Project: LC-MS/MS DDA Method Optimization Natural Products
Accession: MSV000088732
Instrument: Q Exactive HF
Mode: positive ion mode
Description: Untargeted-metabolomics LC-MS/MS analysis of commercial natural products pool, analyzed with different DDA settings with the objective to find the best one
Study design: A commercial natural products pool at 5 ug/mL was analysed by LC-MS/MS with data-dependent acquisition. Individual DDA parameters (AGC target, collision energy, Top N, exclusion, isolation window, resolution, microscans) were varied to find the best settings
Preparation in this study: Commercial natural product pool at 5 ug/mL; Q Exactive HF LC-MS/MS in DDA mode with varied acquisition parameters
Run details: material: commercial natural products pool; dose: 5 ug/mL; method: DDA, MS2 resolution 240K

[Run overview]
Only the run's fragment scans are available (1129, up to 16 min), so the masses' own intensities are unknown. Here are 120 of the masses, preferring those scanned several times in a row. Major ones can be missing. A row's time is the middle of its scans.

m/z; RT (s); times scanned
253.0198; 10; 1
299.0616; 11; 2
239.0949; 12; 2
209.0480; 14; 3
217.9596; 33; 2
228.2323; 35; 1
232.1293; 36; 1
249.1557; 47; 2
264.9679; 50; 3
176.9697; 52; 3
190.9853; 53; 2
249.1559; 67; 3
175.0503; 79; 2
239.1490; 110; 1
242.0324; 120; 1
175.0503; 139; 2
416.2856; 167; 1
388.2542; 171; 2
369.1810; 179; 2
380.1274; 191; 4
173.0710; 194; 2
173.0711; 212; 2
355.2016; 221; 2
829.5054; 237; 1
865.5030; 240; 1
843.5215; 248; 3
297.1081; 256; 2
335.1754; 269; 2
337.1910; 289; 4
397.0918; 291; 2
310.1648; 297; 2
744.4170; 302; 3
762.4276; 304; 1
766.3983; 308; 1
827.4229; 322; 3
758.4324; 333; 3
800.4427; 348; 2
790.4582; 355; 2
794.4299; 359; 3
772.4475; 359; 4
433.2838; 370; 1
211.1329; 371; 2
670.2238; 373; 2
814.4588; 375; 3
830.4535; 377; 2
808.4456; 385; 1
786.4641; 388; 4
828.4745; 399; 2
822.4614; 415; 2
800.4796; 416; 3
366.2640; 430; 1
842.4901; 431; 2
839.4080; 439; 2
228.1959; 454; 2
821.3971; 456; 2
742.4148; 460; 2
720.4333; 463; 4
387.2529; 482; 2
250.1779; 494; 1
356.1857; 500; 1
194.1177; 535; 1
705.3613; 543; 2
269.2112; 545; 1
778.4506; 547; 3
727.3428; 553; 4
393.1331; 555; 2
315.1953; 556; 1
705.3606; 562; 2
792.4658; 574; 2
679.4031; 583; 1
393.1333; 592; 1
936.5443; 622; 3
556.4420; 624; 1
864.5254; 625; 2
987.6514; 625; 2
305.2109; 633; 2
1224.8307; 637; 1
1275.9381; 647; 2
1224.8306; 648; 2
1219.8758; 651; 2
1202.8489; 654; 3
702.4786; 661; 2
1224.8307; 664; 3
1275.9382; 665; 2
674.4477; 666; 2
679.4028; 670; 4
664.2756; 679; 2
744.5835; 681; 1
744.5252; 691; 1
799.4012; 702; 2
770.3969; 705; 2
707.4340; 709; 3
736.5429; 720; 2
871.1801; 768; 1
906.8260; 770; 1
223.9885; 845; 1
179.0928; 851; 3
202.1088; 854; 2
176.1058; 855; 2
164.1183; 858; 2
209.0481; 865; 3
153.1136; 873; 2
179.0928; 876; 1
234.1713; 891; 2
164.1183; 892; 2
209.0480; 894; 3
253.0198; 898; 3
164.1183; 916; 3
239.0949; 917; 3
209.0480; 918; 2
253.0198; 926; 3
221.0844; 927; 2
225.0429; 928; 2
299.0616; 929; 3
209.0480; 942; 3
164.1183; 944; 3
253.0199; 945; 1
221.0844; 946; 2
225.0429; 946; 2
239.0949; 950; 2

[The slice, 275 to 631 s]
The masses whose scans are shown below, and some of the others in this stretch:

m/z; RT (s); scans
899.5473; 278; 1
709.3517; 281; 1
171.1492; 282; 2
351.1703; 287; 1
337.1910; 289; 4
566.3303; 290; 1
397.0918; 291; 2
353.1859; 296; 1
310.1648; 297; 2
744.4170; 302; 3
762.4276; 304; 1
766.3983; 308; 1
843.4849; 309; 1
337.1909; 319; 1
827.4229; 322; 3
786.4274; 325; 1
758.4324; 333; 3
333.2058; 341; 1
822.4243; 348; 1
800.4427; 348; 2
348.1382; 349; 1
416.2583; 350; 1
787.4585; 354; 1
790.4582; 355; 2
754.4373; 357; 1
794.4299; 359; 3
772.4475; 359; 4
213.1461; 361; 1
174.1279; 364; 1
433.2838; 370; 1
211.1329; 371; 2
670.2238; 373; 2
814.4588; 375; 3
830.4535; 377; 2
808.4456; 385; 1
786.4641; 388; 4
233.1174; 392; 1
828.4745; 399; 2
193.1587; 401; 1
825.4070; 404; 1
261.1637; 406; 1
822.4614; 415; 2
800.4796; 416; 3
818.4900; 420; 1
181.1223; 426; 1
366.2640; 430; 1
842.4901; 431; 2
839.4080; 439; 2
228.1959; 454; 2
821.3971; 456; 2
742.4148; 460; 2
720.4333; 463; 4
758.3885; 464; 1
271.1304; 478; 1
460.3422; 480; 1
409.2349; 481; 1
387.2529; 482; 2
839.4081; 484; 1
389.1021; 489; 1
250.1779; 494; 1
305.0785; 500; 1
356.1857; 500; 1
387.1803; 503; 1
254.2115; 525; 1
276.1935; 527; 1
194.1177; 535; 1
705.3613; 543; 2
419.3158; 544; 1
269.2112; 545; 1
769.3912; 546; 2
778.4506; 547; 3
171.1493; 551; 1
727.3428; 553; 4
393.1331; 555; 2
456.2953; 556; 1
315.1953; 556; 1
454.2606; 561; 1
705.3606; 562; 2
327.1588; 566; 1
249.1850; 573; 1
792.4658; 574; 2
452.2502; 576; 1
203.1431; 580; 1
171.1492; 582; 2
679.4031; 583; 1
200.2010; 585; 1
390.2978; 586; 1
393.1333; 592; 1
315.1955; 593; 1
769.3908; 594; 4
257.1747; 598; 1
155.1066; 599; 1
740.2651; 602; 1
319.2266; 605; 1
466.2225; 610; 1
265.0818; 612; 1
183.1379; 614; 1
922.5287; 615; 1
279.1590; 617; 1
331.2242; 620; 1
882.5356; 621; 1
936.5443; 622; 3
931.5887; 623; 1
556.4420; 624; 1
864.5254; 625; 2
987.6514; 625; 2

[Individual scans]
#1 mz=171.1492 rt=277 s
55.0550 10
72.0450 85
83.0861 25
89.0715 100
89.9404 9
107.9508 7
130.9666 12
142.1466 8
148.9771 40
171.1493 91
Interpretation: C9H19N2O+; most likely C9H18N2O as [M+H]+. No structure assigned. Confidence 0.88.
Peak formulas, by exact mass: 55.0550 C4H7+ | 72.0450 C3H6NO+ | 83.0861 C6H11+ | 89.0715 C3H9N2O+ | 171.1493 C9H19N2O+ (precursor)
Ranked candidates for C9H18N2O [M+H]+: 49% 3-Cyclohexyl-1,1-dimethylurea, CN(C)C(=O)NC1CCCCC1 | 51% none of these

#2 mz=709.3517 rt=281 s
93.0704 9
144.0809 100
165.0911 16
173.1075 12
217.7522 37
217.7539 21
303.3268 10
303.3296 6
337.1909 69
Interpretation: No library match. No formula scored well. Fragments with one fitting formula: 173.1075 C11H13N2+, 165.0911 C10H13O2+, 144.0809 C10H10N+, 93.0704 C7H9+.

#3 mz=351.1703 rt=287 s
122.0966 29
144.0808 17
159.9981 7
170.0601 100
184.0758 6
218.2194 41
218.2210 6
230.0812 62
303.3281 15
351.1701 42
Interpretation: Composition C21H23N2O3+; not identified further. Confidence 0.99.
Peak formulas, by exact mass: 122.0966 C8H12N+ | 144.0808 C10H10N+ | 170.0601 C11H8NO+ | 184.0758 C12H10NO+ | 230.0812 C13H12NO3+ | 351.1701 C21H23N2O3+ (precursor)

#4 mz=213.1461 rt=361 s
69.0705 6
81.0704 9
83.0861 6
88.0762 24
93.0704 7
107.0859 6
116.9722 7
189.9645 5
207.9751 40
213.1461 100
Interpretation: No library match. No formula scored well.

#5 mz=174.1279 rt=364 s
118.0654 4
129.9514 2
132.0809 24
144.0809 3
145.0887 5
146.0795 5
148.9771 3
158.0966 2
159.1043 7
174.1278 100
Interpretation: [M+H]+ of C12H15N, probably 2,2,4-Trimethyl-1,2-dihydroquinoline, CC1=CC(C)(C)Nc2ccccc21. Confidence 0.88.
Peak formulas, by exact mass: 118.0654 C8H8N+ | 132.0809 C9H10N+ | 144.0809 C10H10N+ | 145.0887 C10H11N+• | 158.0966 C11H12N+ | 159.1043 C11H13N+• | 174.1278 C12H16N+ (precursor)
Ranked candidates for C12H15N [M+H]+: 88% 2,2,4-Trimethyl-1,2-dihydroquinoline, CC1=CC(C)(C)Nc2ccccc21 | 12% none of these

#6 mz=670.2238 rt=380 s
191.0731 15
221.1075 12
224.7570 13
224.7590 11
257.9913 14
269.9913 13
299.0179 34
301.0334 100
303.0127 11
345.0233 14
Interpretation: C32H41BrN5O6+; most likely C32H40BrN5O6 as [M+H]+. No structure assigned. Confidence 0.92. Class: Ergoline and derivatives.
Peak formulas, by exact mass: 191.0731 C14H9N+• | 221.1075 C15H13N2+ | 257.9913 C13H9BrN+ | 269.9913 C14H9BrN+ | 299.0179 C15H12BrN2+ | 301.0334 C15H14BrN2+ | 303.0127 C14H12BrN2O+ | 345.0233 C16H14BrN2O2+
Ranked candidates for C32H40BrN5O6 [M+H]+: 8% CC(C)CC1C(=O)N2CCCC2C2(O)OC(NC(=O)C3C=C4c5cccc6[nH]c(Br)c(c56)CC4[N+](C)([O-])C3)(C(C)C)C(=O)N12 | 6% CC(C)CC1C(=O)N2CCCC2C2(O)OC(NC(=O)C3(O)C=C4c5cccc6[nH]c(Br)c(c56)CC4N(C)C3)(C(C)C)C(=O)N12 | 4% CC(C)CC1C(=O)N2C(O)CCC2C2(O)OC(NC(=O)C3C=C4c5cccc6[nH]c(Br)c(c56)CC4N(C)C3)(C(C)C)C(=O)N12 | 82% none of these

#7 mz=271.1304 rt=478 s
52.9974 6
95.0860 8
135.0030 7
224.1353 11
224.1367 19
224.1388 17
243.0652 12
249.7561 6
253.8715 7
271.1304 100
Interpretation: Composition C15H20NaO3+; not identified further. This ion alone may not settle the call.

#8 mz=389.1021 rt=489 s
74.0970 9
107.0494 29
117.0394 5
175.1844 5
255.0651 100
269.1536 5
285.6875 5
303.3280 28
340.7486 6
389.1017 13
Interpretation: Ion formula probably C23H17O6+. A better scan would help confirm this. Confidence 0.79.
Peak formulas, by exact mass: 107.0494 C7H7O+ | 255.0651 C15H11O4+ | 389.1017 C23H17O6+ (precursor)
Ranked candidates for C23H16O6 [M+H]+: 16% O=C(O)c1ccc(COc2ccc3c(=O)c(-c4ccc(O)cc4)coc3c2)cc1 | 3% 2-(4-oxo-3-phenoxychromen-7-yl)oxy-2-phenylacetic acid, O=C(O)C(Oc1ccc2c(=O)c(Oc3ccccc3)coc2c1)c1ccccc1 | 81% none of these

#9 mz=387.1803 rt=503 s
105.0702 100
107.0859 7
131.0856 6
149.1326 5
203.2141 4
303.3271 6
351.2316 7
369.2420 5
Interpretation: C22H27O6+; most likely C22H26O6 as [M+H]+. No structure assigned. Confidence 0.81.
Peak formulas, by exact mass: 105.0702 C8H9+ | 107.0859 C8H11+ | 131.0856 C10H11+ | 149.1326 C11H17+
Ranked candidates for C22H26O6 [M+H]+: 43% Cc1ccc(C2OC3COC(c4ccc(C)cc4)OC3C(C(O)CO)O2)cc1 | 57% none of these

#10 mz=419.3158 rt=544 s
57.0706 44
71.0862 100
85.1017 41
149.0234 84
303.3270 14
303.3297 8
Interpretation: C26H43O4+; most likely C26H42O4 as [M+H]+. No structure assigned. Confidence 0.94. Class: Benzene and substituted derivatives.
Peak formulas, by exact mass: 57.0706 C4H9+ | 71.0862 C5H11+ | 85.1017 C6H13+ | 149.0234 C8H5O3+

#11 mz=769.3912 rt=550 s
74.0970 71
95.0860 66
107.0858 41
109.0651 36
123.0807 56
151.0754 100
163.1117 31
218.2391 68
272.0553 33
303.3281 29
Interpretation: C41H57N2O12+; most likely C41H56N2O12 as [M+H]+. No structure assigned. Confidence 0.84.
Peak formulas, by exact mass: 74.0970 C4H12N+ | 95.0860 C7H11+ | 107.0858 C8H11+ | 109.0651 C7H9O+ | 123.0807 C8H11O+ | 151.0754 C9H11O2+ | 163.1117 C11H15O+ | 272.0553 C14H10NO5+
Ranked candidates for C41H56N2O12 [M+H]+: 29% CCN(CC)C(=O)COc1cc2c(O)c3c(O)c(C)c4c(c13)C(=O)C(C)(OC=CC(OC)C(C)C(O)C(C)C(O)C(C)C(O)C(C)C=CC=C(C)C(=O)N2)O4 | 7% CCCNCc1c2c(O)c3c(O)c(C)c4c(c3c1O)C(=O)C(C)(OC=CC(OC)C(C)C(OC(C)=O)C(C)C(O)C(C)C(O)C(C)C=CC=C(C)C(=O)N2)O4 | 64% none of these

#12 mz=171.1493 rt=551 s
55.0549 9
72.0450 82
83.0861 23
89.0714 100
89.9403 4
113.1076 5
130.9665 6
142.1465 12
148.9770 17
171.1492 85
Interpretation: C9H19N2O+; most likely C9H18N2O as [M+H]+. No structure assigned. Confidence 0.88.
Peak formulas, by exact mass: 55.0549 C4H7+ | 72.0450 C3H6NO+ | 83.0861 C6H11+ | 89.0714 C3H9N2O+ | 113.1076 C6H13N2+ | 171.1492 C9H19N2O+ (precursor)
Ranked candidates for C9H18N2O [M+H]+: 15% 3-Cyclohexyl-1,1-dimethylurea, CN(C)C(=O)NC1CCCCC1 | 85% none of these

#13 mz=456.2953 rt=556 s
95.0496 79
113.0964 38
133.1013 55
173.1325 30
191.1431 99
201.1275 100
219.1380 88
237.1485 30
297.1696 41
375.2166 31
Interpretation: Composition C24H42NO7+; not identified further. Confidence 1.00.
Peak formulas, by exact mass: 95.0496 C6H7O+ | 113.0964 C7H13O+ | 133.1013 C10H13+ | 173.1325 C13H17+ | 191.1431 C13H19O+ | 201.1275 C14H17O+ | 219.1380 C14H19O2+ | 237.1485 C14H21O3+ | 297.1696 C16H25O5+ | 375.2166 C22H31O5+

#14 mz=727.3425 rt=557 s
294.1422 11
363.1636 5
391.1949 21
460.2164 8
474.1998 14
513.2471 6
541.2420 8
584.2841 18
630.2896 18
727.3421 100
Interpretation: Tentatively Antibiotic A-54556B, CC=CC=CC=CC(=O)NC(Cc1ccccc1)C(=O)NC1COC(=O)C2CCCN2C(=O)C(C)NC(=O)C(C)N(C)C(=O)C2CCCN2C1=O or a related isomer (C37H48N6O8, [M+Na]+). Confidence 0.62. Class: Peptidomimetics.
Peak formulas, by exact mass: 294.1422 C12H21N3NaO4+ | 363.1636 C15H24N4NaO5+ | 460.2164 C20H31N5NaO6+ | 584.2841 C31H39N5NaO5+ | 630.2896 C32H41N5NaO7+ | 727.3421 C37H48N6NaO8+ (precursor)

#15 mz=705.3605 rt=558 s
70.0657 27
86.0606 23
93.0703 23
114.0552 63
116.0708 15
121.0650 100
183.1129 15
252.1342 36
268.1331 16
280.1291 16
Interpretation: Tentatively Antibiotic A-54556B, CC=CC=CC=CC(=O)NC(Cc1ccccc1)C(=O)NC1COC(=O)C2CCCN2C(=O)C(C)NC(=O)C(C)N(C)C(=O)C2CCCN2C1=O or a related isomer (C37H48N6O8, [M+H]+). Confidence 0.70. Class: Peptidomimetics.
Peak formulas, by exact mass: 70.0657 C4H8N+ | 86.0606 C4H8NO+ | 93.0703 C7H9+ | 114.0552 C5H8NO2+ | 116.0708 C5H10NO2+ | 121.0650 C8H9O+ | 183.1129 C9H15N2O2+ | 252.1342 C12H18N3O3+ | 268.1331 C17H18NO2+ | 280.1291 C13H18N3O4+

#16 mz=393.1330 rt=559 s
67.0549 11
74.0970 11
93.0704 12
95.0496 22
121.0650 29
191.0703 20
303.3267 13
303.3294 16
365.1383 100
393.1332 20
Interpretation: Composition C23H21O6+; not identified further. A better scan would help confirm this. Confidence 0.98.
Peak formulas, by exact mass: 67.0549 C5H7+ | 93.0704 C7H9+ | 95.0496 C6H7O+ | 121.0650 C8H9O+ | 191.0703 C11H11O3+ | 365.1383 C22H21O5+ | 393.1332 C23H21O6+ (precursor)

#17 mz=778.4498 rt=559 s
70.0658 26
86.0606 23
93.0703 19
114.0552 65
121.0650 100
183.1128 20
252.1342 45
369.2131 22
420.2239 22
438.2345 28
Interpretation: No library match. No formula scored well. Fragments with one fitting formula: 121.0650 C8H9O+, 114.0552 C5H8NO2+, 93.0703 C7H9+, 86.0606 C4H8NO+.

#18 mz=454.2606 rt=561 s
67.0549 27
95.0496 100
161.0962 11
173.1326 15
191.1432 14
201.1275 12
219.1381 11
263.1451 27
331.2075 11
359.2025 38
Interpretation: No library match. No formula scored well. Fragments with one fitting formula: 173.1326 C13H17+, 95.0496 C6H7O+.

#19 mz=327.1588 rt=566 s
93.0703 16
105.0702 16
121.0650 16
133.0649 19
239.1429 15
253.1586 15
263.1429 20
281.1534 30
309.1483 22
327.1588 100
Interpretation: Composition C20H23O4+; not identified further. Confidence 0.98.
Peak formulas, by exact mass: 93.0703 C7H9+ | 105.0702 C8H9+ | 121.0650 C8H9O+ | 133.0649 C9H9O+ | 239.1429 C17H19O+ | 253.1586 C18H21O+ | 263.1429 C19H19O+ | 281.1534 C19H21O2+ | 309.1483 C20H21O3+ | 327.1588 C20H23O4+ (precursor)

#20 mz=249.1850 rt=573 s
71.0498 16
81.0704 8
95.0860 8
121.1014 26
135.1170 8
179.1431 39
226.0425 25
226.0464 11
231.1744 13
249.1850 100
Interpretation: C16H25O2+; most likely C16H24O2 as [M+H]+. No structure assigned. Confidence 0.87.
Peak formulas, by exact mass: 71.0498 C4H7O+ | 81.0704 C6H9+ | 95.0860 C7H11+ | 121.1014 C9H13+ | 135.1170 C10H15+ | 179.1431 C12H19O+ | 231.1744 C16H23O+ | 249.1850 C16H25O2+ (precursor)

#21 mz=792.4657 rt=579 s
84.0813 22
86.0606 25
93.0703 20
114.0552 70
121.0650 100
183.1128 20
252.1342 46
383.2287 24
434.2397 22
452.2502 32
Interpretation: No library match. No formula scored well. Fragments with one fitting formula: 121.0650 C8H9O+, 114.0552 C5H8NO2+, 93.0703 C7H9+, 86.0606 C4H8NO+, 84.0813 C5H10N+.

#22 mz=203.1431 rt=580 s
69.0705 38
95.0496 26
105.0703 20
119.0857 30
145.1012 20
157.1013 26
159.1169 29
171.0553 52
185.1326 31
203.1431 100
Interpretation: Composition C14H19O+; not identified further. Confidence 1.00.
Peak formulas, by exact mass: 69.0705 C5H9+ | 95.0496 C6H7O+ | 105.0703 C8H9+ | 119.0857 C9H11+ | 145.1012 C11H13+ | 157.1013 C12H13+ | 159.1169 C12H15+ | 185.1326 C14H17+ | 203.1431 C14H19O+ (precursor)

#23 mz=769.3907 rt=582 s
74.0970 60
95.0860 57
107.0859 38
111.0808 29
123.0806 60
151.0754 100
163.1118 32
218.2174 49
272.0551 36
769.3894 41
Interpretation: C41H57N2O12+; most likely C41H56N2O12 as [M+H]+. No structure assigned. Confidence 0.84.
Peak formulas, by exact mass: 74.0970 C4H12N+ | 95.0860 C7H11+ | 107.0859 C8H11+ | 111.0808 C7H11O+ | 123.0806 C8H11O+ | 151.0754 C9H11O2+ | 163.1118 C11H15O+ | 272.0551 C14H10NO5+ | 769.3894 C41H57N2O12+ (precursor)
Ranked candidates for C41H56N2O12 [M+H]+: 29% CCN(CC)C(=O)COc1cc2c(O)c3c(O)c(C)c4c(c13)C(=O)C(C)(OC=CC(OC)C(C)C(O)C(C)C(O)C(C)C(O)C(C)C=CC=C(C)C(=O)N2)O4 | 7% CCCNCc1c2c(O)c3c(O)c(C)c4c(c3c1O)C(=O)C(C)(OC=CC(OC)C(C)C(OC(C)=O)C(C)C(O)C(C)C(O)C(C)C=CC=C(C)C(=O)N2)O4 | 64% none of these

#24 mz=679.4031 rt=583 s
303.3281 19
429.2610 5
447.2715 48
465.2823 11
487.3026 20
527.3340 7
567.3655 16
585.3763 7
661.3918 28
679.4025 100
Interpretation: C35H60NaO11+; most likely C35H60O11 as [M+Na]+. No structure assigned. Confidence 0.74.
Peak formulas, by exact mass: 429.2610 C24H38NaO5+ | 447.2715 C24H40NaO6+ | 465.2823 C24H42NaO7+ | 487.3026 C27H44NaO6+ | 527.3340 C30H48NaO6+ | 585.3763 C33H54NaO7+ | 661.3918 C35H58NaO10+ | 679.4025 C35H60NaO11+ (precursor)
Ranked candidates for C35H60O11 [M+Na]+: 48% Monensin B, COC(C(C)C(=O)O)C(C)C1OC2(CCC(C)(C3CCC(C)(C4OC(C5OC(O)(CO)C(C)CC5C)CC4C)O3)O2)CC(O)C1C | 52% none of these

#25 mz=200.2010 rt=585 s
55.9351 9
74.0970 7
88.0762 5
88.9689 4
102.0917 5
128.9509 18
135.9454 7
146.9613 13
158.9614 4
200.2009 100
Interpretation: Composition C12H26NO+; not identified further. A better scan would help confirm this.

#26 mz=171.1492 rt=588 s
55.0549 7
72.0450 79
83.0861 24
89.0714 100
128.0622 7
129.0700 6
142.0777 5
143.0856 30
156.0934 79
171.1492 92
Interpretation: C9H19N2O+; most likely C9H18N2O as [M+H]+. No structure assigned. Confidence 0.89.
Peak formulas, by exact mass: 55.0549 C4H7+ | 72.0450 C3H6NO+ | 83.0861 C6H11+ | 89.0714 C3H9N2O+ | 171.1492 C9H19N2O+ (precursor)
Ranked candidates for C9H18N2O [M+H]+: 31% 3-Cyclohexyl-1,1-dimethylurea, CN(C)C(=O)NC1CCCCC1 | 69% none of these

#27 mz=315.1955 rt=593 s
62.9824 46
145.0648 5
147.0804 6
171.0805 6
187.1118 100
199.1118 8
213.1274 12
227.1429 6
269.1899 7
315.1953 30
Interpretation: [M+H]+ of C20H26O3; best candidate, uncertain: CC(C)c1ccc2c(c1)C(=O)CC1C(C)(C(=O)O)CCCC21C. Confidence 0.64. Class: Prenol lipids.
Peak formulas, by exact mass: 145.0648 C10H9O+ | 147.0804 C10H11O+ | 171.0805 C12H11O+ | 187.1118 C13H15O+ | 199.1118 C14H15O+ | 213.1274 C15H17O+ | 227.1429 C16H19O+ | 269.1899 C19H25O+ | 315.1953 C20H27O3+ (precursor)
Ranked candidates for C20H26O3 [M+H]+: 64% CC(C)c1ccc2c(c1)C(=O)CC1C(C)(C(=O)O)CCCC21C | 6% CC(C)c1ccc2c(c1)C(=O)CC1C(C)(C)CCCC21C(=O)O | 5% CC(C)c1ccc2c(c1)C(=O)CC1C(C)(OC=O)CCCC21C | 4% CC(C)c1ccc2c(c1)CC(=O)C1C(C)(C(=O)O)CCCC21C | 4% CC(C)c1ccc2c(c1)C(=O)CC1(C)C(C(=O)O)CCCC21C | 17% none of these

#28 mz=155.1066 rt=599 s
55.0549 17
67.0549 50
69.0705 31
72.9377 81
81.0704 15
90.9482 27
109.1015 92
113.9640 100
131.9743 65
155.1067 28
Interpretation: C9H15O2+; most likely C9H14O2 as [M+H]+. No structure assigned. Some main peaks are unassigned, so the spectrum may be mixed.

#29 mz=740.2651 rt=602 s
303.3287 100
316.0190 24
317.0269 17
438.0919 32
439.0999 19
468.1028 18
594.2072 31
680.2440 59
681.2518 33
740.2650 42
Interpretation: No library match. No formula scored well. Neutral losses: C2H4O2 to 680.2440, C6H10O4 to 594.2072.

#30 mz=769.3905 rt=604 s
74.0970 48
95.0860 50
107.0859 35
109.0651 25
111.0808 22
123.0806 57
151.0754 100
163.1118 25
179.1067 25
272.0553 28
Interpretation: C41H57N2O12+; most likely C41H56N2O12 as [M+H]+. No structure assigned. Confidence 0.86.
Peak formulas, by exact mass: 74.0970 C4H12N+ | 95.0860 C7H11+ | 107.0859 C8H11+ | 109.0651 C7H9O+ | 111.0808 C7H11O+ | 123.0806 C8H11O+ | 151.0754 C9H11O2+ | 163.1118 C11H15O+ | 179.1067 C11H15O2+ | 272.0553 C14H10NO5+
Ranked candidates for C41H56N2O12 [M+H]+: 29% CCN(CC)C(=O)COc1cc2c(O)c3c(O)c(C)c4c(c13)C(=O)C(C)(OC=CC(OC)C(C)C(O)C(C)C(O)C(C)C(O)C(C)C=CC=C(C)C(=O)N2)O4 | 7% CCCNCc1c2c(O)c3c(O)c(C)c4c(c3c1O)C(=O)C(C)(OC=CC(OC)C(C)C(OC(C)=O)C(C)C(O)C(C)C(O)C(C)C=CC=C(C)C(=O)N2)O4 | 64% none of these

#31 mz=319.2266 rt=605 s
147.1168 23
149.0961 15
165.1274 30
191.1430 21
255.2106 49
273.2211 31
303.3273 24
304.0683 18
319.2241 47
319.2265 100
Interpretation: Composition C20H31O3+; not identified further. Confidence 1.00. Class: Prenol lipids.
Peak formulas, by exact mass: 147.1168 C11H15+ | 149.0961 C10H13O+ | 165.1274 C11H17O+ | 191.1430 C13H19O+ | 255.2106 C19H27+ | 273.2211 C19H29O+ | 319.2241 C20H31O3+ (precursor) | 319.2265 C20H31O3+ (precursor)

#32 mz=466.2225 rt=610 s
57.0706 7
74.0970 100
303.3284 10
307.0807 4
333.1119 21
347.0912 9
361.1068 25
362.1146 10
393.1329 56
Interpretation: Ion formula probably C27H32NO6+. A better scan would help confirm this. Confidence 0.82.
Peak formulas, by exact mass: 57.0706 C4H9+ | 333.1119 C21H17O4+ | 362.1146 C22H18O5+• | 393.1329 C23H21O6+

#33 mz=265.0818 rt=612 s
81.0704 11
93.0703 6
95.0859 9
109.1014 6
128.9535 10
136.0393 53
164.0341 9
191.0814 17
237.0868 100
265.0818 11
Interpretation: Ion formula probably C12H13N2O5+. Confidence 0.74.
Peak formulas, by exact mass: 81.0704 C6H9+ | 93.0703 C7H9+ | 136.0393 C7H6NO2+ | 164.0341 C8H6NO3+ | 191.0814 C10H11N2O2+ | 237.0868 C11H13N2O4+ | 265.0818 C12H13N2O5+ (precursor)

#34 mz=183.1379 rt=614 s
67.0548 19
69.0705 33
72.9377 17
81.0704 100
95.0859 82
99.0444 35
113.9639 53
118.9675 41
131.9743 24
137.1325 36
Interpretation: C11H19O2+; most likely C11H18O2 as [M+H]+. No structure assigned. Confidence 0.81.
Peak formulas, by exact mass: 67.0548 C5H7+ | 69.0705 C5H9+ | 81.0704 C6H9+ | 95.0859 C7H11+ | 99.0444 C5H7O2+ | 137.1325 C10H17+

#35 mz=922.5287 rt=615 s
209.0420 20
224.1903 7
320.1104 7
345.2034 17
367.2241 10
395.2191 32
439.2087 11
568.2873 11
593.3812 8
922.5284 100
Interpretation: C50H77NNaO13+; most likely C50H77NO13 as [M+Na]+. No structure assigned. Confidence 0.96.
Peak formulas, by exact mass: 209.0420 C8H10NaO5+ | 320.1104 C14H19NNaO6+ | 345.2034 C19H30NaO4+ | 367.2241 C22H32NaO3+ | 395.2191 C23H32NaO4+ | 439.2087 C24H32NaO6+ | 568.2873 C30H43NNaO8+ | 593.3812 C35H54NaO6+ | 922.5284 C50H77NNaO13+ (precursor)
Ranked candidates for C50H77NO13 [M+Na]+: 16% COC1CC2CCC(C)C(O)(O2)C(=O)C(=O)N2CCCCC2C(=O)OC(C(C)CC2CCC(O)C(O)C2)CC(=O)C(C)=CC(C)C(O)C(OC)C(=O)C(C)CC(C)C=CC=CC=C1C | 15% COC1CC(CC(C)C2CC(=O)C(C)C=C(C)C(O)C(OC)C(=O)C(C)CC(C)C=CC=CC=C(C)C(O)CC3CCC(C)C(O)(O3)C(=O)C(=O)N3CCCCC3C(=O)O2)CCC1O | 13% COC1CC2CCC(C)C(O)(O2)C(=O)C(=O)N2CCCCC2C(=O)OC(C(C)CC2CCC(O)C(OC)C2)CC(=O)C(C)C=C(C)C(O)C(O)C(=O)C(C)CC(C)C=CC=CC=C1C | 5% COC1CC2CCC(C)C(O)(O2)C(=O)C(=O)N2CCCCC2C(=O)OC(C(C)CC2CCC(O)C(OC)C2)CC(=O)C(C)C=C(C)C(O)C(OC)C(=O)C(C)CCC=CC=CC=C1C | 5% COC1CC2CCC(C)C(O)(O2)C(=O)C(=O)N2CCCCC2C(=O)OC(C(C)CC2CCC(O)C(OC)C2)CC(=O)C(C)=CC(C)C(O)C(OC)C(=O)CCC(C)C=CC=CC=C1C | 46% none of these

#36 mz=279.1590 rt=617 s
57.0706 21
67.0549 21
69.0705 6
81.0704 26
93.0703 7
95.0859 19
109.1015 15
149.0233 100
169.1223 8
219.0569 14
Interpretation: Tentatively Dibutyl phthalate, CCCCOC(=O)c1ccccc1C(=O)OCCCC or a related isomer (C16H22O4, [M+H]+). Confidence 0.66. Class: Benzene and substituted derivatives.
Peak formulas, by exact mass: 57.0706 C4H9+ | 67.0549 C5H7+ | 69.0705 C5H9+ | 81.0704 C6H9+ | 93.0703 C7H9+ | 95.0859 C7H11+ | 109.1015 C8H13+ | 149.0233 C8H5O3+ | 169.1223 C10H17O2+

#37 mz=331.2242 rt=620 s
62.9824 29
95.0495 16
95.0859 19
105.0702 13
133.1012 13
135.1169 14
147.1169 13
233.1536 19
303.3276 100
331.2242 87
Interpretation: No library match. No formula scored well. Fragments with one fitting formula: 147.1169 C11H15+, 135.1169 C10H15+, 133.1012 C10H13+, 105.0702 C8H9+, 95.0859 C7H11+, 95.0495 C6H7O+.

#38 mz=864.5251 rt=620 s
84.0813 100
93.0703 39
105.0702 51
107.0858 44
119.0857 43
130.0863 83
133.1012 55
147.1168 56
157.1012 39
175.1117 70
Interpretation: Ion formula probably C50H74NO11+. Confidence 0.69.
Peak formulas, by exact mass: 84.0813 C5H10N+ | 93.0703 C7H9+ | 105.0702 C8H9+ | 107.0858 C8H11+ | 119.0857 C9H11+ | 130.0863 C6H12NO2+ | 133.1012 C10H13+ | 147.1168 C11H15+ | 157.1012 C12H13+ | 175.1117 C12H15O+
Ranked candidates for C50H77NO13 [M+H-2H2O]+: 17% COC1CC(CC(C)C2CC(=O)C(C)C=C(C)C(O)C(OC)C(=O)C(C)CC(C)C=CC=CC=C(C)C(O)CC3CCC(C)C(O)(O3)C(=O)C(=O)N3CCCCC3C(=O)O2)CCC1O | 3% 41-O-demethylrapamycin, COC1CC2CCC(C)C(O)(O2)C(=O)C(=O)N2CCCCC2C(=O)OC(C(C)CC2CCC(O)C(O)C2)CC(=O)C(C)C=C(C)C(O)C(OC)C(=O)C(C)CC(C)C=CC=CC=C1C | 80% none of these

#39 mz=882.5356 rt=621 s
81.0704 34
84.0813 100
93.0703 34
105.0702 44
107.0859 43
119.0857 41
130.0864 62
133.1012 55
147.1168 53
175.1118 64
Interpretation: Ion formula probably C50H76NO12+. Confidence 0.81.
Peak formulas, by exact mass: 81.0704 C6H9+ | 84.0813 C5H10N+ | 93.0703 C7H9+ | 105.0702 C8H9+ | 107.0859 C8H11+ | 119.0857 C9H11+ | 130.0864 C6H12NO2+ | 133.1012 C10H13+ | 147.1168 C11H15+ | 175.1118 C12H15O+
Ranked candidates: 18% COC1CC(CC(C)C2CC(=O)C(C)=CC(C)C(O)C(OC)C(=O)C(C)CC(C)C=CC=CC=C(C)C(O)CC3CCC(C)C(O)(O3)C(=O)C(=O)N3CCCCC3C(=O)O2)CCC1O as [M+H-H2O]+ | 5% COC1CC(CC(C)C2CC(=O)C(C)C=C(C)C(O)C(OC)C(=O)C(C)CC(C)C=CC=CC=C(C)C=CC3CCC(C)C(O)(O3)C(=O)C(=O)N3CCCCC3C(=O)O2)CCC1O as [M+H]+ | 3% 41-O-demethylrapamycin, COC1CC2CCC(C)C(O)(O2)C(=O)C(=O)N2CCCCC2C(=O)OC(C(C)CC2CCC(O)C(O)C2)CC(=O)C(C)C=C(C)C(O)C(OC)C(=O)C(C)CC(C)C=CC=CC=C1C as [M+H-H2O]+ | 74% none of these

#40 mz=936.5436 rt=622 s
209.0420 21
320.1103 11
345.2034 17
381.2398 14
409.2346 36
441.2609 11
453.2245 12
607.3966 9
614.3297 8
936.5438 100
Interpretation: [M+Na]+ of C51H79NO13, probably Rapamycin, COC1CC2CCC(C)C(O)(O2)C(=O)C(=O)N2CCCCC2C(=O)OC(C(C)CC2CCC(O)C(OC)C2)CC(=O)C(C)C=C(C)C(O)C(OC)C(=O)C(C)CC(C)C=CC=CC=C1C. Confidence 0.71. Class: Peptidomimetics.
Peak formulas, by exact mass: 209.0420 C8H10NaO5+ | 320.1103 C14H19NNaO6+ | 345.2034 C19H30NaO4+ | 381.2398 C23H34NaO3+ | 409.2346 C24H34NaO4+ | 441.2609 C25H38NaO5+ | 453.2245 C25H34NaO6+ | 607.3966 C36H56NaO6+ | 614.3297 C32H49NNaO9+ | 936.5438 C51H79NNaO13+ (precursor)
Ranked candidates for C51H79NO13 [M+Na]+: 71% Rapamycin, COC1CC2CCC(C)C(O)(O2)C(=O)C(=O)N2CCCCC2C(=O)OC(C(C)CC2CCC(O)C(OC)C2)CC(=O)C(C)C=C(C)C(O)C(OC)C(=O)C(C)CC(C)C=CC=CC=C1C | 4% COC1CC2CCC(C)C(OC)(O2)C(=O)C(=O)N2CCCCC2C(=O)OC(C(C)CC2CCC(O)C(OC)C2)CC(=O)C(C)C=C(C)C(O)C(OC)C(=O)C(C)CCC=CC=CC=C1C | 3% COC1CC2CCC(C)C(O)(O2)C(=O)C(=O)N2CCCCC2C(=O)OC(C(C)CC2CCC(O)C(CO)C2)CC(=O)C(C)=CC(C)C(O)C(OC)C(=O)C(C)CC(C)C=CC=CC=C1C | 22% none of these

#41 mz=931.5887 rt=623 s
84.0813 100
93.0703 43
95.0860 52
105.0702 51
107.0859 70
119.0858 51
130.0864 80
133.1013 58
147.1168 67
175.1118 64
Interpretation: Comes out with scan 40, and the two masses fit one molecule, C51H79NO13, as [M+Na]+ there and [M+NH4]+ here. [M+NH4]+ of C51H79NO13, probably Rapamycin, COC1CC2CCC(C)C(O)(O2)C(=O)C(=O)N2CCCCC2C(=O)OC(C(C)CC2CCC(O)C(OC)C2)CC(=O)C(C)C=C(C)C(O)C(OC)C(=O)C(C)CC(C)C=CC=CC=C1C. Confidence 0.78. Class: Peptidomimetics.
Peak formulas, by exact mass: 84.0813 C5H10N+ tetrahydropyridinium (piperidine type) | 93.0703 C7H9+ | 95.0860 C7H11+ | 105.0702 C8H9+ | 107.0859 C8H11+ | 119.0858 C9H11+ | 130.0864 C6H12NO2+ | 133.1013 C10H13+ | 147.1168 C11H15+ | 175.1118 C12H15O+
Ranked candidates for C51H79NO13 [M+NH4]+: 78% Rapamycin, COC1CC2CCC(C)C(O)(O2)C(=O)C(=O)N2CCCCC2C(=O)OC(C(C)CC2CCC(O)C(OC)C2)CC(=O)C(C)C=C(C)C(O)C(OC)C(=O)C(C)CC(C)C=CC=CC=C1C | 4% Seco Rapamycin, COC(CC1CCC(C)C(O)(C(=O)C(=O)N2CCCCC2C(=O)O)O1)C(C)=CC=CC=CC(C)CC(C)C(=O)C(OC)C(O)C(C)=CC(C)C(=O)C=CC(C)CC1CCC(O)C(OC)C1 | 18% none of these

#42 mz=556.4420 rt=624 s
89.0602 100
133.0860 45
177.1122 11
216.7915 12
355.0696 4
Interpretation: [M+NH4]+ of C28H58O9; probably Octaethylene glycol monododecyl ether, CCCCCCCCCCCCOCCOCCOCCOCCOCCOCCOCCOCCO or a near isomer. Confidence 0.72. Class: Organooxygen compounds.
Peak formulas, by exact mass: 89.0602 C4H9O2+ | 133.0860 C6H13O3+ | 177.1122 C8H17O4+

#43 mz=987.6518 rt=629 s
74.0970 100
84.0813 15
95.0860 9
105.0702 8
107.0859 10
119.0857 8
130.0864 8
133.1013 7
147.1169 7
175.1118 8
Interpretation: Tentatively CCOC1CCC(CC(C)C2CC(=O)C(C)C=C(C)C(OCC)C(OC)C(=O)C(C)CC(C)C=CC=CC=C(C)C(OC)CC3CCC(C)C(O)(O3)C(=O)C(=O)N3CCCCC3C(=O)O2)CC1OC or a related isomer (C55H87NO13, [M+NH4]+). Confidence 0.52.
Peak formulas, by exact mass: 74.0970 C4H12N+ | 84.0813 C5H10N+ | 95.0860 C7H11+ | 105.0702 C8H9+ | 107.0859 C8H11+ | 119.0857 C9H11+ | 130.0864 C6H12NO2+ | 133.1013 C10H13+ | 147.1169 C11H15+ | 175.1118 C12H15O+
Ranked candidates for C55H87NO13 [M+NH4]+: 6% CCCCOC1CCC(CC(C)C2CC(=O)C(C)C=C(C)C(O)C(OC)C(=O)C(C)CC(C)C=CC=CC=C(C)C(OC)CC3CCC(C)C(O)(O3)C(=O)C(=O)N3CCCCC3C(=O)O2)CC1OC | 6% CCOC1CCC(CC(C)C2CC(=O)C(C)C=C(C)C(OCC)C(OC)C(=O)C(C)CC(C)C=CC=CC=C(C)C(OC)CC3CCC(C)C(O)(O3)C(=O)C(=O)N3CCCCC3C(=O)O2)CC1OC | 5% C=C1C(C)CC(C)C=CC=CC=C(C)C(OC)CC2CCC(C)C(O)(O2)C(=O)C(=O)N2CCCCC2C(=O)OC(C(C)CC2CCC(OCCOC)C(OC)C2)CC(=O)C(C)C=C(C)C(O)C1OC | 4% CCCOC1CCC(CC(C)C2CC(=O)C(C)C=C(C)C(OC)C(OC)C(=O)C(C)CC(C)C=CC=CC=C(C)C(OC)CC3CCC(C)C(O)(O3)C(=O)C(=O)N3CCCCC3C(=O)O2)CC1OC | 79% none of these

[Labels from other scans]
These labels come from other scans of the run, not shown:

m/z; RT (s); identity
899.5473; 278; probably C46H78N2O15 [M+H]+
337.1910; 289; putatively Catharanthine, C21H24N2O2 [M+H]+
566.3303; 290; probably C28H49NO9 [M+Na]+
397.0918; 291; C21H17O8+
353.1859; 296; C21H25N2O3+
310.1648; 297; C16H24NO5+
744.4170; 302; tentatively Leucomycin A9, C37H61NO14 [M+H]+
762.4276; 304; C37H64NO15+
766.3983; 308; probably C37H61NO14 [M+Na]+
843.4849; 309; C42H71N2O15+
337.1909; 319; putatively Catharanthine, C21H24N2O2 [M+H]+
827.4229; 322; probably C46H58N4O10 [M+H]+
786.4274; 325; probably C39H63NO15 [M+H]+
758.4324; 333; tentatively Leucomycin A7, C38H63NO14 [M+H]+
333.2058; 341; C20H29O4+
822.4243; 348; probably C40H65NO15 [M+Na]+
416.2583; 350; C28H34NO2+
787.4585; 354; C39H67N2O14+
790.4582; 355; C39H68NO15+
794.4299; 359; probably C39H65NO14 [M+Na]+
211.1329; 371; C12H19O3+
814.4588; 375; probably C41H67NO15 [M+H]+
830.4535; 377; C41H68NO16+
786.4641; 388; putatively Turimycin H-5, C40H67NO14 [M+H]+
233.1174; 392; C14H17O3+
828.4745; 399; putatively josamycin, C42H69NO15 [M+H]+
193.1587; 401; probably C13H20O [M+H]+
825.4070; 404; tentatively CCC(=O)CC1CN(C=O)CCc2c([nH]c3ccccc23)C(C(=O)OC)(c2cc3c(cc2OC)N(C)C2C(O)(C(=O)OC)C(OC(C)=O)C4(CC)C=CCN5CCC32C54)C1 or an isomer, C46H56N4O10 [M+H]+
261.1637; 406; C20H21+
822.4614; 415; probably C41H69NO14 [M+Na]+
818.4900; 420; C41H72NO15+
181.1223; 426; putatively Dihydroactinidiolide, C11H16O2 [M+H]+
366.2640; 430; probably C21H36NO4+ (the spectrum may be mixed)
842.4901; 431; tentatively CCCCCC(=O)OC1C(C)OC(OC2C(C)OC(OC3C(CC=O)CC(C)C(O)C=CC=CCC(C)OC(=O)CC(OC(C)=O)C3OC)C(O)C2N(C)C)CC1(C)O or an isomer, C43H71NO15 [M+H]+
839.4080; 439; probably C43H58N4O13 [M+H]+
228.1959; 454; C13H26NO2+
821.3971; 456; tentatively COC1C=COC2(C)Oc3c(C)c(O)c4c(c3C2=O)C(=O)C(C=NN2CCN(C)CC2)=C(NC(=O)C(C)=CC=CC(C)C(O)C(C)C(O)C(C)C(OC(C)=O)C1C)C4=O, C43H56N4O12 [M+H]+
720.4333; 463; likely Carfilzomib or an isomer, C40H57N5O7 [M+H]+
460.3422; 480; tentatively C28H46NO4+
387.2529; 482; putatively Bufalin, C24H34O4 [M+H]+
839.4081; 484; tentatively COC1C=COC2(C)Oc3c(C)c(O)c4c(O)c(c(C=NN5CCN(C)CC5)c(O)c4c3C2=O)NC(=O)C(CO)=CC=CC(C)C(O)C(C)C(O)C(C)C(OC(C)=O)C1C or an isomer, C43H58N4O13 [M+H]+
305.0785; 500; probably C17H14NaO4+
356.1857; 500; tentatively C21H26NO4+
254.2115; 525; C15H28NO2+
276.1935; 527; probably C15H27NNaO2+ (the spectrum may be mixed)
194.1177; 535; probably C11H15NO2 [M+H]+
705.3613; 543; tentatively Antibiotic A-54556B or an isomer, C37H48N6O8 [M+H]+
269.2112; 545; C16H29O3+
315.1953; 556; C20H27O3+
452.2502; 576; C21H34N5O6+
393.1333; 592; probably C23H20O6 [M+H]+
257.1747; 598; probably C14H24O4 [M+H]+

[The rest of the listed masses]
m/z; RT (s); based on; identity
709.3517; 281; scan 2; unknown
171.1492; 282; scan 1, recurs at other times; probably C9H18N2O [M+H]+ (perhaps background, or a peak's tail)
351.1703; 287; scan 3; C21H23N2O3+
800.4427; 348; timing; probably [M+H]+ of the molecule that gives 822.4243 (C40H65NO15)
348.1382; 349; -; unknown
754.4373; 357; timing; probably [M+H-H2O]+ of the molecule that gives 794.4299 (C39H65NO14)
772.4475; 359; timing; probably [M+H]+ of the molecule that gives 794.4299 (C39H65NO14)
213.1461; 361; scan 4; unknown
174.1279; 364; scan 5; likely 2,2,4-Trimethyl-1,2-dihydroquinoline, C12H15N [M+H]+, usually a lab contaminant
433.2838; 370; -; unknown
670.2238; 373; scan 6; probably C32H40BrN5O6 [M+H]+
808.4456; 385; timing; probably [M+Na]+ of the molecule that gives 786.4641 (putatively Turimycin H-5)
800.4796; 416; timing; probably [M+H]+ of the molecule that gives 822.4614 (C41H69NO14)
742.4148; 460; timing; probably [M+Na]+ of the molecule that gives 720.4333 (likely Carfilzomib or an isomer)
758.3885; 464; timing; probably [M+K]+ of the molecule that gives 720.4333 (likely Carfilzomib or an isomer)
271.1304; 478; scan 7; probably C15H20NaO3+
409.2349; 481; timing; probably [M+Na]+ of the molecule that gives 387.2529 (putatively Bufalin)
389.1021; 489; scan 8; tentatively C23H17O6+
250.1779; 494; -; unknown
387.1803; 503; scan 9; probably C22H26O6 [M+H]+
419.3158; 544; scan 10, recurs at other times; probably C26H42O4 [M+H]+ (perhaps background, or a peak's tail)
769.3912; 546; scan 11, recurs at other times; probably C41H56N2O12 [M+H]+ (perhaps background, or a peak's tail)
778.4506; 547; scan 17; unknown
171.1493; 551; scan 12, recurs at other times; probably C9H18N2O [M+H]+ (perhaps background, or a peak's tail)
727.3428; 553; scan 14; tentatively Antibiotic A-54556B or an isomer, C37H48N6O8 [M+Na]+
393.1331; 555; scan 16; probably C23H21O6+
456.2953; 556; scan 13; C24H42NO7+
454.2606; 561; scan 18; unknown
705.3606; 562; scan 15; tentatively Antibiotic A-54556B or an isomer, C37H48N6O8 [M+H]+
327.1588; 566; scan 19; C20H23O4+
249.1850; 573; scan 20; probably C16H24O2 [M+H]+
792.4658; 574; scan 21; unknown
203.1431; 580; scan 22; C14H19O+
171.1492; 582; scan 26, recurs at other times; probably C9H18N2O [M+H]+ (perhaps background, or a peak's tail)
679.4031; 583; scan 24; probably C35H60O11 [M+Na]+
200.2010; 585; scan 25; probably C12H26NO+
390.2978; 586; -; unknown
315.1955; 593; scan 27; tentatively CC(C)c1ccc2c(c1)C(=O)CC1C(C)(C(=O)O)CCCC21C, C20H26O3 [M+H]+
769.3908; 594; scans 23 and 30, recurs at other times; probably C41H56N2O12 [M+H]+ (perhaps background, or a peak's tail)
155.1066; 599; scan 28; probably C9H14O2 [M+H]+ (the spectrum may be mixed)
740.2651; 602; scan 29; unknown
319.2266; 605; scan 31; C20H31O3+
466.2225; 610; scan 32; tentatively C27H32NO6+
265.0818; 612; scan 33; tentatively C12H13N2O5+
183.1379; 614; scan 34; probably C11H18O2 [M+H]+
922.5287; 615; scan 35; probably C50H77NO13 [M+Na]+
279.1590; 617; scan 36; tentatively Dibutyl phthalate or an isomer, C16H22O4 [M+H]+, usually a lab contaminant
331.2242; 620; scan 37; unknown
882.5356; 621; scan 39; tentatively C50H76NO12+
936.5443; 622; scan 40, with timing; probably [M+Na]+ of the molecule that gives 931.5887 (likely Rapamycin)
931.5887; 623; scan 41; likely Rapamycin, C51H79NO13 [M+NH4]+
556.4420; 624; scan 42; likely Octaethylene glycol monododecyl ether or an isomer, C28H58O9 [M+NH4]+, usually a lab contaminant
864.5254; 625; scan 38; tentatively C50H74NO11+
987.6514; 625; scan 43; tentatively CCOC1CCC(CC(C)C2CC(=O)C(C)C=C(C)C(OCC)C(OC)C(=O)C(C)CC(C)C=CC=CC=C(C)C(OC)CC3CCC(C)C(O)(O3)C(=O)C(=O)N3CCCCC3C(=O)O2)CC1OC or an isomer, C55H87NO13 [M+NH4]+

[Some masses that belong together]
- At 348 s, 2 masses probably come from one molecule, C40H65NO15: 822.4243 [M+Na]+ and 800.4427 [M+H]+.
- At 359 s, 3 masses probably come from one molecule, C39H65NO14: 794.4299 [M+Na]+, 772.4475 [M+H]+ and 754.4373 [M+H-H2O]+.
- At 388 s, 2 masses probably come from one molecule, putatively Turimycin H-5 (C40H67NO14): 786.4641 [M+H]+ and 808.4456 [M+Na]+.
- At 415 s, 2 masses probably come from one molecule, C41H69NO14: 822.4614 [M+Na]+ and 800.4796 [M+H]+.
- At 463 s, 3 masses probably come from one molecule, likely Carfilzomib or an isomer (C40H57N5O7): 720.4333 [M+H]+, 742.4148 [M+Na]+ and 758.3885 [M+K]+.
- At 482 s, 2 masses probably come from one molecule, putatively Bufalin (C24H34O4): 387.2529 [M+H]+ and 409.2349 [M+Na]+.
- At 623 s, 2 masses probably come from one molecule, likely Rapamycin (C51H79NO13): 931.5887 [M+NH4]+ and 936.5443 [M+Na]+.